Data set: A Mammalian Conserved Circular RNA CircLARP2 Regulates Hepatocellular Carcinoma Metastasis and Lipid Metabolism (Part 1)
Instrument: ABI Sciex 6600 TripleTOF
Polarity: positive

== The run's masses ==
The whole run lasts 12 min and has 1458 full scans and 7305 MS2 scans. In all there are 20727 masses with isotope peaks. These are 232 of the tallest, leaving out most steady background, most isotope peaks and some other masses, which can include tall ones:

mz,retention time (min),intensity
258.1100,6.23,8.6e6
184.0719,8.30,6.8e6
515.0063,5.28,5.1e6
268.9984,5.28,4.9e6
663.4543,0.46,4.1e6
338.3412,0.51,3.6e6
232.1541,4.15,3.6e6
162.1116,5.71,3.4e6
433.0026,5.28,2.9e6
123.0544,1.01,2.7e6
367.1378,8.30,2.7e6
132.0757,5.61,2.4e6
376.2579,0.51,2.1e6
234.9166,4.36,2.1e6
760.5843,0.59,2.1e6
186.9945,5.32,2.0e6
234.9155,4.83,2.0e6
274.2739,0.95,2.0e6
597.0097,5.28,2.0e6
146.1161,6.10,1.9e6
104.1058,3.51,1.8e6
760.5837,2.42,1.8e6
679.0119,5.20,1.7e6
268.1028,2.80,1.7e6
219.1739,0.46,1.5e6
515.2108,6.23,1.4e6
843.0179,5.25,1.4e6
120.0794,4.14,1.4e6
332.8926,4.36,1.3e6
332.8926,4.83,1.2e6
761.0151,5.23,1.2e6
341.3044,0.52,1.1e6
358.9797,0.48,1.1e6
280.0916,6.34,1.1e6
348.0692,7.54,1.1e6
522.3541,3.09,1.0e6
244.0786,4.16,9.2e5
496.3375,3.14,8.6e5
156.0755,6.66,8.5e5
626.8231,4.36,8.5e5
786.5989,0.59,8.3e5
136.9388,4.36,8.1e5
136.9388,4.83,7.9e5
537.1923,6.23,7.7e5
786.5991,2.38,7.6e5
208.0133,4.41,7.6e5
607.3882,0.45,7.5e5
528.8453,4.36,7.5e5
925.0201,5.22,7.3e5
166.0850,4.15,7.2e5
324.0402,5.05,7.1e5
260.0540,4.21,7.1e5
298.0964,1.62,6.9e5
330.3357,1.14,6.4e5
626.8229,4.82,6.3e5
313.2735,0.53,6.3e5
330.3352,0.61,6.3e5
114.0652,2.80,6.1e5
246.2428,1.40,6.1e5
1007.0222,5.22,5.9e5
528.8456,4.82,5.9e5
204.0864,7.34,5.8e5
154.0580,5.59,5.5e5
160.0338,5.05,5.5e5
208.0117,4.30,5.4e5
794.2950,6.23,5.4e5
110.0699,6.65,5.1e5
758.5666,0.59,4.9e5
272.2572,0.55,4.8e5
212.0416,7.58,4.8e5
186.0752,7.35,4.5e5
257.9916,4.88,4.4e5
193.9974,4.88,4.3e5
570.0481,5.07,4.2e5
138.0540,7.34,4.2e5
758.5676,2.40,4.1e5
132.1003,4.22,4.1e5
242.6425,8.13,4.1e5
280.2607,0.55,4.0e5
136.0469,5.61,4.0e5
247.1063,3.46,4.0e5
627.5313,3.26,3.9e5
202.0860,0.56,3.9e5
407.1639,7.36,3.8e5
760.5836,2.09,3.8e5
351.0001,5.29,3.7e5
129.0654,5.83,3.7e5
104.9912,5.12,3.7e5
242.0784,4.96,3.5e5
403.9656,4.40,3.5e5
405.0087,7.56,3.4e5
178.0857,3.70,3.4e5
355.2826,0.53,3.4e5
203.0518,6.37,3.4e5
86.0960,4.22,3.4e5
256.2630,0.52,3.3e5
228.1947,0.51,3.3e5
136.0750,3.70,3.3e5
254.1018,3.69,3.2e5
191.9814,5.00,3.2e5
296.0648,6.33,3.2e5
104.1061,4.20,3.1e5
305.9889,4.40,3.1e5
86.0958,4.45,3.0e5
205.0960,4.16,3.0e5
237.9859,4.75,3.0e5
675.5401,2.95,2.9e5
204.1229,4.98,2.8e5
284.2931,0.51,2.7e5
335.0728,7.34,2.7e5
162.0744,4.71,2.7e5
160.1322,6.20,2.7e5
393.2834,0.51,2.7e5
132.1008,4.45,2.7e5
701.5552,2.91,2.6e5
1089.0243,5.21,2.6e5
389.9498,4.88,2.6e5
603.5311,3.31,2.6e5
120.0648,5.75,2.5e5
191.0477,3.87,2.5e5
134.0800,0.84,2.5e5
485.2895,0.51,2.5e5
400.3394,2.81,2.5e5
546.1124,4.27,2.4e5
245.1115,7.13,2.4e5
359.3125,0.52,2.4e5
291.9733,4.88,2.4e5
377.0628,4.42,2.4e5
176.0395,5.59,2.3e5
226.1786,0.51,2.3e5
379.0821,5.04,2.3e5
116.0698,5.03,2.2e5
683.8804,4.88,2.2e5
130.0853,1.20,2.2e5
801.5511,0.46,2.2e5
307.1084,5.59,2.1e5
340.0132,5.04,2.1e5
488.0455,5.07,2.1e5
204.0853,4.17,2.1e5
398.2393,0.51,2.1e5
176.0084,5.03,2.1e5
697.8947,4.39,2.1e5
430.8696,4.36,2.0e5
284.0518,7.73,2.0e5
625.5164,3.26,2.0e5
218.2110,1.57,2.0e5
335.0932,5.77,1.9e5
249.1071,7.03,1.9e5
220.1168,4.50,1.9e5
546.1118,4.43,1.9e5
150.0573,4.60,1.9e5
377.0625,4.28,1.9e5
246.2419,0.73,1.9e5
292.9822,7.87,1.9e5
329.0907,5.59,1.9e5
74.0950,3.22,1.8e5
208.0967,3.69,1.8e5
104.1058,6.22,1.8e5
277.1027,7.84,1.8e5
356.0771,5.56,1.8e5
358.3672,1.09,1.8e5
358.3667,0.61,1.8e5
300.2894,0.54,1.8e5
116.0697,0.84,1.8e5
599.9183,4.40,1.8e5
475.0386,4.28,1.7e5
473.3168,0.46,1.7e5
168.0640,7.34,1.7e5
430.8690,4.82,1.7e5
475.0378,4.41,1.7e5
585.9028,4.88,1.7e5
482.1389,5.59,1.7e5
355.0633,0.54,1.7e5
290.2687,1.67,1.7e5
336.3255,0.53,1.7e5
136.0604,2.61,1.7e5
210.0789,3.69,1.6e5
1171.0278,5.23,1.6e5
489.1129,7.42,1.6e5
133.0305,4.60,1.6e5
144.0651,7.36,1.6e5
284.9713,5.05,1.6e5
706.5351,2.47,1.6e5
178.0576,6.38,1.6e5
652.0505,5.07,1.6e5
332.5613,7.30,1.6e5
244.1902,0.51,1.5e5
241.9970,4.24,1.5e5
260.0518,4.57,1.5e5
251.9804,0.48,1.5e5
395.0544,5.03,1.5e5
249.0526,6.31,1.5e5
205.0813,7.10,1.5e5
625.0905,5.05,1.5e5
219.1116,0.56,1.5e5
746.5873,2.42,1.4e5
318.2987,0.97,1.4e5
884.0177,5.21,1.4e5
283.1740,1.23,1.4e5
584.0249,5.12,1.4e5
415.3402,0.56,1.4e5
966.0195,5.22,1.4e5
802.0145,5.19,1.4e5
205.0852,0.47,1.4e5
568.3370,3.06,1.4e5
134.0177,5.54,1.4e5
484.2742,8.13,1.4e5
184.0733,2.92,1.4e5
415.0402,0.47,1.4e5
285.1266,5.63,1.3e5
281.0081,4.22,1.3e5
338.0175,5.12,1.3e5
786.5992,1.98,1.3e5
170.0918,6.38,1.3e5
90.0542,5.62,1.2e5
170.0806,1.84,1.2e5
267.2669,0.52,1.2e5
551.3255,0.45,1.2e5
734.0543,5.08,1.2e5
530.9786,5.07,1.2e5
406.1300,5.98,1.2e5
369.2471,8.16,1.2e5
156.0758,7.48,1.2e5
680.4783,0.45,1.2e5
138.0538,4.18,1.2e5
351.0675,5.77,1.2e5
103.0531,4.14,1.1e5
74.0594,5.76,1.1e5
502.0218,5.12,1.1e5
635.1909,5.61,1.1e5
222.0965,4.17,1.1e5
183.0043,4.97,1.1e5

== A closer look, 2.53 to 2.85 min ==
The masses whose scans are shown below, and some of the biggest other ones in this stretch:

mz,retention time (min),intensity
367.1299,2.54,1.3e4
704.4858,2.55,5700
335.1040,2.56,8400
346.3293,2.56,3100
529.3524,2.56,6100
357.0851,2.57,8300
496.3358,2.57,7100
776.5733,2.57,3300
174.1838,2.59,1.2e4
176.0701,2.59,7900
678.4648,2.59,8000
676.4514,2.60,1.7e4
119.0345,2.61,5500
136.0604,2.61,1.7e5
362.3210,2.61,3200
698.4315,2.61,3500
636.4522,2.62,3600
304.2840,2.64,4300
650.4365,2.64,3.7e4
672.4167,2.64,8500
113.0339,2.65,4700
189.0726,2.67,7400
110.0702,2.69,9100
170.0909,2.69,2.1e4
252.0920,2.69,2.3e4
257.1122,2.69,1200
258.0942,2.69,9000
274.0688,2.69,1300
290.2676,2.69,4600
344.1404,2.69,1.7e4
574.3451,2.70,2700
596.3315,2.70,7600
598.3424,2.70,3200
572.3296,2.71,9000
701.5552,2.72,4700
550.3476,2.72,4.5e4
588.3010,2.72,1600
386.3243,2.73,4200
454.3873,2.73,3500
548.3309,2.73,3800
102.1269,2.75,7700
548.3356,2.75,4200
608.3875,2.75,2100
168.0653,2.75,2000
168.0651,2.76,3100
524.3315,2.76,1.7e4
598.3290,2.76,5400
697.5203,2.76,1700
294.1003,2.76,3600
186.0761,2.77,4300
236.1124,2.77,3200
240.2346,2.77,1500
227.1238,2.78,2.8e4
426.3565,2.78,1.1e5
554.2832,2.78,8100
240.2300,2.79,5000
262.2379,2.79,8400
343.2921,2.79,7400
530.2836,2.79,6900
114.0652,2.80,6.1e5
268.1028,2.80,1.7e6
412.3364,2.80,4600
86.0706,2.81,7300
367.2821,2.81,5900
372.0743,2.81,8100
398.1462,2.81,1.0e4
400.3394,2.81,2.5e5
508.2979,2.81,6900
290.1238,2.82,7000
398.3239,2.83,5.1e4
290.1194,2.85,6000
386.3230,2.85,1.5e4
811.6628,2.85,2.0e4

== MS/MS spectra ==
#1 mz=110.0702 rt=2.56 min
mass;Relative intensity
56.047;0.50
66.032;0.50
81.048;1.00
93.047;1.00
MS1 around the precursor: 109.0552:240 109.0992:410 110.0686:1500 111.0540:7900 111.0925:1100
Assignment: C5H8N3+; most likely C5H7N3 as [M+H]+. No structure assigned.

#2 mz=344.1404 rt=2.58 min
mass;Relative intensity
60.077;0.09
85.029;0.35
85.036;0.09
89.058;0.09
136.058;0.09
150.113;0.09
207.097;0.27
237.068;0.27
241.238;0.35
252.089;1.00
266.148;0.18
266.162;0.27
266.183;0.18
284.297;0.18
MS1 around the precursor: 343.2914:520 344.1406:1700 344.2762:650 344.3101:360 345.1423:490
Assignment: Small ions: 150.113 C6H16NO3+, 85.029 C4H5O2+.

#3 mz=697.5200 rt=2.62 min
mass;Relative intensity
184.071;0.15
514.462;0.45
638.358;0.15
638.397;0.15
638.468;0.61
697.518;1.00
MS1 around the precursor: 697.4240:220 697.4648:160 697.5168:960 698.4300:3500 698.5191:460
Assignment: Probably SM 32:1;O2, C37H75N2O6P, as [M+Na]+. This scan alone may not settle the call. Estimated probability 0.86.

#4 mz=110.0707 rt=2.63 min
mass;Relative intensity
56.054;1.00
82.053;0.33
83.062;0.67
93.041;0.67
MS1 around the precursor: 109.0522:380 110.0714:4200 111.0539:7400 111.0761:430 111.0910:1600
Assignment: Ion formula C5H8N3+; adduct and structure open. This scan alone may not settle the call. Much of the strong signal is not assigned to this ion.

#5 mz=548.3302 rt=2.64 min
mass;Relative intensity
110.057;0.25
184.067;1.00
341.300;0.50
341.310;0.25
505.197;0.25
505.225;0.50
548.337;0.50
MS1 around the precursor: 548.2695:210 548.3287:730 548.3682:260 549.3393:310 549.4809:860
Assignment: Best ion formula, uncertain: C27H51NO8P+. This scan alone may not settle the call.

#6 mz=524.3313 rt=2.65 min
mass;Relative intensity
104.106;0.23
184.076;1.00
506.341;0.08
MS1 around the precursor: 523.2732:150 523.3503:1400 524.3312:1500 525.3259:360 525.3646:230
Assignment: C25H51NO8P+; most likely C25H50NO8P as [M+H]+. No structure assigned. Estimated probability 0.77. Likely class: Glycerophospholipids. This scan alone may not settle the call.
Peak formulas, by exact mass: 184.076 = C12H10NO+ | 104.106 = C5H14NO+

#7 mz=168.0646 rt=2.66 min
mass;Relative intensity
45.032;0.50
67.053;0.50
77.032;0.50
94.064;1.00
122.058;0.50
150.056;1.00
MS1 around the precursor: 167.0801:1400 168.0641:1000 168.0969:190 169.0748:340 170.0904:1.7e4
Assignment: C8H10NO3+; most likely C8H9NO3 as [M+H]+. No structure assigned. Estimated probability 0.96. Likely class: Pyridines and derivatives.
Peak formulas, by exact mass: 150.056 = C8H8NO2+ (loss of H2O) | 94.064 = C6H8N+ (loss of C2H2O3) | 45.032 = C2H5O+
Ranked candidates for C8H9NO3 [M+H]+: Pyridoxal, Cc1ncc(CO)c(C=O)c1O: 0.27 | 3-hydroxy-5-(hydroxymethyl)-4-methylpyridine-2-carbaldehyde, Cc1c(CO)cnc(C=O)c1O: 0.09 | 4,6-dimethyl-2-oxo-1H-pyridine-3-carboxylic acid, Cc1cc(C)c(C(=O)O)c(=O)[nH]1: 0.04 | other: 0.60

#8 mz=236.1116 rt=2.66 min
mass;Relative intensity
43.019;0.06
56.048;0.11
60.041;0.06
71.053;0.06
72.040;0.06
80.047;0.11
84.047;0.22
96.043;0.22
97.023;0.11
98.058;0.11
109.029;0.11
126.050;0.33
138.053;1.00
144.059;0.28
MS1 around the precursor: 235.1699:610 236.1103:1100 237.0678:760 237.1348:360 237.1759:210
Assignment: C9H18NO6+; most likely C9H17NO6 as [M+H]+. No structure assigned. Estimated probability 0.92.
Peak formulas, by exact mass: 138.053 = C7H8NO2+ | 109.029 = C6H5O2+ | 96.043 = C5H6NO+ | 43.019 = C2H3O+
Ranked candidates for C9H17NO6 [M+H]+: Methyl 2-acetamido-2-deoxy-glucopyranoside, COC1OC(CO)C(O)C(O)C1NC(C)=O: 0.15 | COC1C(O)C(CO)OC(O)C1NC(C)=O: 0.08 | COC1C(CO)OC(O)C(NC(C)=O)C1O: 0.03 | other: 0.74

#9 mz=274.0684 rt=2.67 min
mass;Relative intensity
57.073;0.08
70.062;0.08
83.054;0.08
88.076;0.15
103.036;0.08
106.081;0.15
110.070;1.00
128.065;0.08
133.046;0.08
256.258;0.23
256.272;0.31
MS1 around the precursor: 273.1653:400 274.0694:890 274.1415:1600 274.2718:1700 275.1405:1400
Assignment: Ion formula C9H17KNO6+; adduct and structure open. Another ion of the same compound would help confirm this. Much of the strong signal is not assigned to this ion. The spectrum may be mixed.

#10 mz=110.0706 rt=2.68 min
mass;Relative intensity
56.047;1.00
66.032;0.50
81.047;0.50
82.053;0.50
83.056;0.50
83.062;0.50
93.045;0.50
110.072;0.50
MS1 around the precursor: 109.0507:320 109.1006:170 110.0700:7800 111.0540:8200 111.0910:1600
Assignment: Ion formula C5H8N3+; adduct and structure open. This scan alone may not settle the call. Much of the strong signal is not assigned to this ion.

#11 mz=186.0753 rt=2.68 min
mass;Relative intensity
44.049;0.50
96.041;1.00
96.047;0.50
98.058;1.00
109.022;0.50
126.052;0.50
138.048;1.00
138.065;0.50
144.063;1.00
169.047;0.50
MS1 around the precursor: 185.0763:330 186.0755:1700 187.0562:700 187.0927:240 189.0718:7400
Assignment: Best ion formula, uncertain: C8H12NO4+. Much of the strong signal is not assigned to this ion.

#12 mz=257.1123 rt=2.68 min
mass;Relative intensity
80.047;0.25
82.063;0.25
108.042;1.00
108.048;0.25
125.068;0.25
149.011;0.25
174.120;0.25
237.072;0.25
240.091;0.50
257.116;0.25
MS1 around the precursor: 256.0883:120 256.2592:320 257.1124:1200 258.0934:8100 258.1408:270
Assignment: Tentatively 1-(beta-Ribofuranosyl)-1,4-dihydronicotinamide, NC(=O)C1=CN(C2OC(CO)C(O)C2O)C=CC1 (C11H16N2O5, [M+H]+).

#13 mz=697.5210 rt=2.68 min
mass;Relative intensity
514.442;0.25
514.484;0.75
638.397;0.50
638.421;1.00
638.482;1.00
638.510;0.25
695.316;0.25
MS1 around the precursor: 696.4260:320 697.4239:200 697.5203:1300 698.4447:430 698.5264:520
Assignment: Best ion formula, uncertain: C37H75N2NaO6P+. This scan alone may not settle the call.

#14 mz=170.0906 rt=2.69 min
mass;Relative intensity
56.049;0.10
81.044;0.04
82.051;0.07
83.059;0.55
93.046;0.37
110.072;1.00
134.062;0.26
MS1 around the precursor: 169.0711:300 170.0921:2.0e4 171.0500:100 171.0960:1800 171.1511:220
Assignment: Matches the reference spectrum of Histidine methyl ester. Formula C7H11N3O2, ion [M+H]+, structure c1ncc(CC(N)C(=O)OC)[nH]1.
Peak formulas, by exact mass: 110.072 = C5H8N3+ histidine immonium | 83.059 = C4H7N2+ (*Cc1cnc[nH]1) | 81.044 = C4H5N2+ (*Cc1cnc[nH]1) | 56.049 = C3H6N+

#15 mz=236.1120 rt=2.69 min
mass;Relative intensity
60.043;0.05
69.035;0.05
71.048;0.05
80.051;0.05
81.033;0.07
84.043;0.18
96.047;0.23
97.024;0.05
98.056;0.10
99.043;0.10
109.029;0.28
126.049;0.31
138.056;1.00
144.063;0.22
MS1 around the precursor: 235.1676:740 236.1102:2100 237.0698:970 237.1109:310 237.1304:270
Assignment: C9H18NO6+; most likely C9H17NO6 as [M+H]+. No structure assigned.

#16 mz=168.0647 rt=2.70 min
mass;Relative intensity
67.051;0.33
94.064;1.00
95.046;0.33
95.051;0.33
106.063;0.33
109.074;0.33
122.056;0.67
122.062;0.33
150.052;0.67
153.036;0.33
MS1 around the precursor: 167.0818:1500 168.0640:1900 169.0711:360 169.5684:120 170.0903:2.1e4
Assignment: Ion formula C8H10NO3+; adduct and structure open. This scan alone may not settle the call.

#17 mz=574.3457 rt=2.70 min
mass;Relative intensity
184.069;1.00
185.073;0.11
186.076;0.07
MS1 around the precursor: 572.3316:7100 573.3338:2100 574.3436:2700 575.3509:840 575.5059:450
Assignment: Best ion formula, uncertain: C27H54NNaO8P+. Another ion of the same compound would help confirm this. Much of the strong signal is not assigned to this ion.

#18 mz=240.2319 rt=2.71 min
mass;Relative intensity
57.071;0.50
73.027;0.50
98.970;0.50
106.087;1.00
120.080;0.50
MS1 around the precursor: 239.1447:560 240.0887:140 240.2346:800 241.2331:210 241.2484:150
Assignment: Best ion formula, uncertain: C15H30NO+. This scan alone may not settle the call. Much of the strong signal is not assigned to this ion.

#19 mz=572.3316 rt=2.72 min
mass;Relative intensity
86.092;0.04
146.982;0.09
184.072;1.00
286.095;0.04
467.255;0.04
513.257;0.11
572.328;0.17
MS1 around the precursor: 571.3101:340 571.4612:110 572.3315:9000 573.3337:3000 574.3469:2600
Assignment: Ion formula C27H52NNaO8P+; adduct and structure open. Estimated probability 0.96.
Peak formulas, by exact mass: 572.328 = C27H52NNaO8P+ precursor | 513.257 = C24H43NaO8P+ (loss of C3H9N) | 146.982 = C2H5NaO4P+

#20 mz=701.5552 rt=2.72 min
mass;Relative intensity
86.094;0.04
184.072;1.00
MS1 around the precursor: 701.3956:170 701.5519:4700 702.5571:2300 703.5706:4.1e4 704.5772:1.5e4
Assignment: sphingomyelin; SM 34:2;O2; C39H77N2O6P; [M+H]+.
Peak formulas, by exact mass: 184.072 = C5H15NO4P+

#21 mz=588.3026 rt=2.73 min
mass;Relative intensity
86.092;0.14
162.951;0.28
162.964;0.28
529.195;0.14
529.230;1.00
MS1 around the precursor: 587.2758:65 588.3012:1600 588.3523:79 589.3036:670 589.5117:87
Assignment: Elutes with scan 19, and the two masses fit one molecule, C27H52NO8P, as [M+Na]+ there and [M+K]+ here. That would make the ion C27H52KNO8P+.
Peak formulas, by exact mass: 529.230 = C24H43KO8P+ (loss of C3H9N)

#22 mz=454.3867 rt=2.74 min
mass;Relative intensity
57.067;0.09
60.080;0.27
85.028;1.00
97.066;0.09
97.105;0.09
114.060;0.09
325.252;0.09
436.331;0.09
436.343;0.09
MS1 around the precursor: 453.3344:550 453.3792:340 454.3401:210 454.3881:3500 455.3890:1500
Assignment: Ion formula C27H52NO4+; adduct and structure open. Estimated probability 1.00. Likely class: Fatty Acyls.
Peak formulas, by exact mass: 97.066 = C6H9O+ | 85.028 = C4H5O2+ | 60.080 = C3H10N+

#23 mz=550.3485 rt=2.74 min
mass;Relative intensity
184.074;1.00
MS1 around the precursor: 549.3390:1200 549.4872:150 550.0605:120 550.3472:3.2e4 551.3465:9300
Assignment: Elutes with scan 19, and the two masses fit one molecule, C27H52NO8P, as [M+Na]+ there and [M+H]+ here. That would make the ion C27H53NO8P+.
Ranked candidates for C27H53NO8P [M+H]+: CCCCCCCCC=CCCCCCCCC(=O)OC(COC=O)COP(=O)(O)OCC[N+](C)(C)C: 0.06 | CCCCCCCCC=CCCCCCCCC(=O)OCC(COP(=O)(O)OCC[N+](C)(C)C)OC=O: 0.06 | other: 0.88

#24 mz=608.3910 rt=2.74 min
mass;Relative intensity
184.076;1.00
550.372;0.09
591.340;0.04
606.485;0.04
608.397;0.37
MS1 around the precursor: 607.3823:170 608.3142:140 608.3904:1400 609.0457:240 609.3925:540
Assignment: Probably PC 22:1;O, C30H59NO9P, as [M]+. Estimated probability 0.79.
Peak formulas, by exact mass: 608.397 = C30H59NO9P+ precursor | 184.076 = C12H10NO+

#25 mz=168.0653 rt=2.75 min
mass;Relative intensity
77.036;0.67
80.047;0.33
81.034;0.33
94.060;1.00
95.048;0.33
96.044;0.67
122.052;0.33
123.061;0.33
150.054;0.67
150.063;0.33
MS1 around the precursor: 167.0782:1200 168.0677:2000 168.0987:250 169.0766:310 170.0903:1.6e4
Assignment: C8H10NO3+; most likely C8H9NO3 as [M+H]+. No structure assigned. Much of the strong signal is not assigned to this ion.

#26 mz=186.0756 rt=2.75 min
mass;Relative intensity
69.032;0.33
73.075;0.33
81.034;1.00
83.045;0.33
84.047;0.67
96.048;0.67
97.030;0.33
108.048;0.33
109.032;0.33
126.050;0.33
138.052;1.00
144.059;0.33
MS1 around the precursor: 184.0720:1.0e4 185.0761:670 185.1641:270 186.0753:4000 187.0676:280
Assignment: Best ion formula, uncertain: C8H12NO4+. Much of the strong signal is not assigned to this ion.

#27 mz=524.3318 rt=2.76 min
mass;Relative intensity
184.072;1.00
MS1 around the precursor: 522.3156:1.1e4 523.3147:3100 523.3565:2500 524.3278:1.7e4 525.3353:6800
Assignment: C25H51NO8P+; most likely C25H50NO8P as [M+H]+. No structure assigned. Estimated probability 0.96. Likely class: Glycerophospholipids.
Peak formulas, by exact mass: 184.072 = C5H15NO4P+

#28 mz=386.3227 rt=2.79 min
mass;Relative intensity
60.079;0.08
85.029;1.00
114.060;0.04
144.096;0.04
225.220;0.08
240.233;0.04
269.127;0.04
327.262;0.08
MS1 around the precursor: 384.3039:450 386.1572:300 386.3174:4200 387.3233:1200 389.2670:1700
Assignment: Ion formula C22H44NO4+; adduct and structure open. Estimated probability 1.00. Likely class: Fatty Acyls.
Peak formulas, by exact mass: 240.233 = C15H30NO+ | 225.220 = C15H29O+ | 85.029 = C4H5O2+

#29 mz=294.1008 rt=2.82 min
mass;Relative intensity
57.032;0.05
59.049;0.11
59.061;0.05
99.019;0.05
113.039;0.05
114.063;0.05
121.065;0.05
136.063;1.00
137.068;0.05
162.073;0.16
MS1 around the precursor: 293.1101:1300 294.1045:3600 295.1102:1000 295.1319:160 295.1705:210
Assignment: Small ions: 113.039 C9H5+, 59.061 C2H7N2+, 59.049 C3H7O+.

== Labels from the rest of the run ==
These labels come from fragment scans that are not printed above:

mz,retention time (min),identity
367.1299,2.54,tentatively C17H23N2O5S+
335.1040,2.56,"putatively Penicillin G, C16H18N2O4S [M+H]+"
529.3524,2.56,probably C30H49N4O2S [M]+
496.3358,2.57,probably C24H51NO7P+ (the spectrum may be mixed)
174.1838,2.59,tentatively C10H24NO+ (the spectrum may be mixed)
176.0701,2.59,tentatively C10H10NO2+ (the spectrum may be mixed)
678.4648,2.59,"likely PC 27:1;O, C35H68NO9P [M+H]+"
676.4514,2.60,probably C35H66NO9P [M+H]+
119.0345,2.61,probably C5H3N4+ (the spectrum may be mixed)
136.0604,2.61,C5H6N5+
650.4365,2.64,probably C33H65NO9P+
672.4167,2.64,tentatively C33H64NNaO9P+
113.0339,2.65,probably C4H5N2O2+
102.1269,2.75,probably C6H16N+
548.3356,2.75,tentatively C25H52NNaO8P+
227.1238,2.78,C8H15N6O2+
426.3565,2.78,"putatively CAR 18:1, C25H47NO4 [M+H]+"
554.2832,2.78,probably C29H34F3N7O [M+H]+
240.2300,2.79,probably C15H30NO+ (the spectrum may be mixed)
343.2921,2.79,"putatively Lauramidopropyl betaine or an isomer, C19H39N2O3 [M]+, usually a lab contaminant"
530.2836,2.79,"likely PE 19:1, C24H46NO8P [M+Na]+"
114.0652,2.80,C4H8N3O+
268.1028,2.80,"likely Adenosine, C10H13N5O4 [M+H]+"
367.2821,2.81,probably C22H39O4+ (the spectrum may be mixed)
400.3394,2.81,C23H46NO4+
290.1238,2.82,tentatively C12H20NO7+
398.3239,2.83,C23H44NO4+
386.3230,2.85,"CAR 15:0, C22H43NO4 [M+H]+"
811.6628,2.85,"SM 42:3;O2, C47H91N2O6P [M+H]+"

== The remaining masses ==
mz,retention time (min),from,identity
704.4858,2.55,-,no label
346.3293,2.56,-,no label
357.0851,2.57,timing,probably [M+Na]+ of the molecule that gives 335.1040 (putatively Penicillin G)
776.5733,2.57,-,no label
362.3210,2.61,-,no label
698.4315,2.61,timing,probably [M+Na]+ of the molecule that gives 676.4514 (C35H66NO9P)
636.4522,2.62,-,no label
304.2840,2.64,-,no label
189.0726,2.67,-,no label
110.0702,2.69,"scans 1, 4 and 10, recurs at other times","probably C5H7N3 [M+H]+ (perhaps background, or a peak's tail)"
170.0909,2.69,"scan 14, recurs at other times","putatively Histidine methyl ester, C7H11N3O2 [M+H]+ (perhaps background, or a peak's tail)"
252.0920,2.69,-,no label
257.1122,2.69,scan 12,"tentatively 1-(beta-Ribofuranosyl)-1,4-dihydronicotinamide, C11H16N2O5 [M+H]+"
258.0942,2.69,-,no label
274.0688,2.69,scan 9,probably C9H17KNO6+ (the spectrum may be mixed)
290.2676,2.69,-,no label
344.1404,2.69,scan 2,no label
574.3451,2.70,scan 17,tentatively C27H54NNaO8P+ (the spectrum may be mixed)
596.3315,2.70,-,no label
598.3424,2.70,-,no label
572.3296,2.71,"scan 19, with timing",probably [M+Na]+ of the molecule that gives 550.3476 (C27H52NO8P)
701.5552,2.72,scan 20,"SM 34:2;O2, C39H77N2O6P [M+H]+"
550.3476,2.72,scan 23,"probably C27H53NO8P+, which with 572.3296 and 588.3010 fits [M+H]+ of C27H52NO8P"
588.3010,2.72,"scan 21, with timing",probably [M+K]+ of the molecule that gives 550.3476 (C27H52NO8P)
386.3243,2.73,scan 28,C22H44NO4+
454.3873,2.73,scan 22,C27H52NO4+
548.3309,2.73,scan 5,tentatively C27H51NO8P+
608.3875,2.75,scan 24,"likely PC 22:1;O, C30H59NO9P [M]+"
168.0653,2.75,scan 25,probably C8H9NO3 [M+H]+ (the spectrum may be mixed)
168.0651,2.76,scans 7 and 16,probably C8H9NO3 [M+H]+
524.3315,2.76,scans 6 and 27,probably C25H50NO8P [M+H]+
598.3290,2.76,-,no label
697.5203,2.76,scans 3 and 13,"likely SM 32:1;O2, C37H75N2O6P [M+Na]+"
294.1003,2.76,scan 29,no label
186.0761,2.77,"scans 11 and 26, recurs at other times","tentatively C8H12NO4+ (the spectrum may be mixed) (perhaps background, or a peak's tail)"
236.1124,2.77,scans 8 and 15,probably C9H17NO6 [M+H]+
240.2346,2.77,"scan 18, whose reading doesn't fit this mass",no label
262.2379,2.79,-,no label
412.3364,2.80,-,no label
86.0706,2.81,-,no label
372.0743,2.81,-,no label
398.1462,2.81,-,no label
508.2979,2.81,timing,probably [M+H]+ of the molecule that gives 530.2836 (likely PE 19:1)
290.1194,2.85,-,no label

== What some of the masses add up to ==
- At 2.56 min, 2 masses probably come from one molecule, putatively Penicillin G (C16H18N2O4S): 335.1040 [M+H]+ and 357.0851 [M+Na]+.
- At 2.60 min, 2 masses probably come from one molecule, C35H66NO9P: 676.4514 [M+H]+ and 698.4315 [M+Na]+.
- At 2.72 min, 3 masses probably come from one molecule, C27H52NO8P: 550.3476 [M+H]+, 572.3296 [M+Na]+ and 588.3010 [M+K]+.
- At 2.79 min, 2 masses probably come from one molecule, likely PE 19:1 (C24H46NO8P): 530.2836 [M+Na]+ and 508.2979 [M+H]+.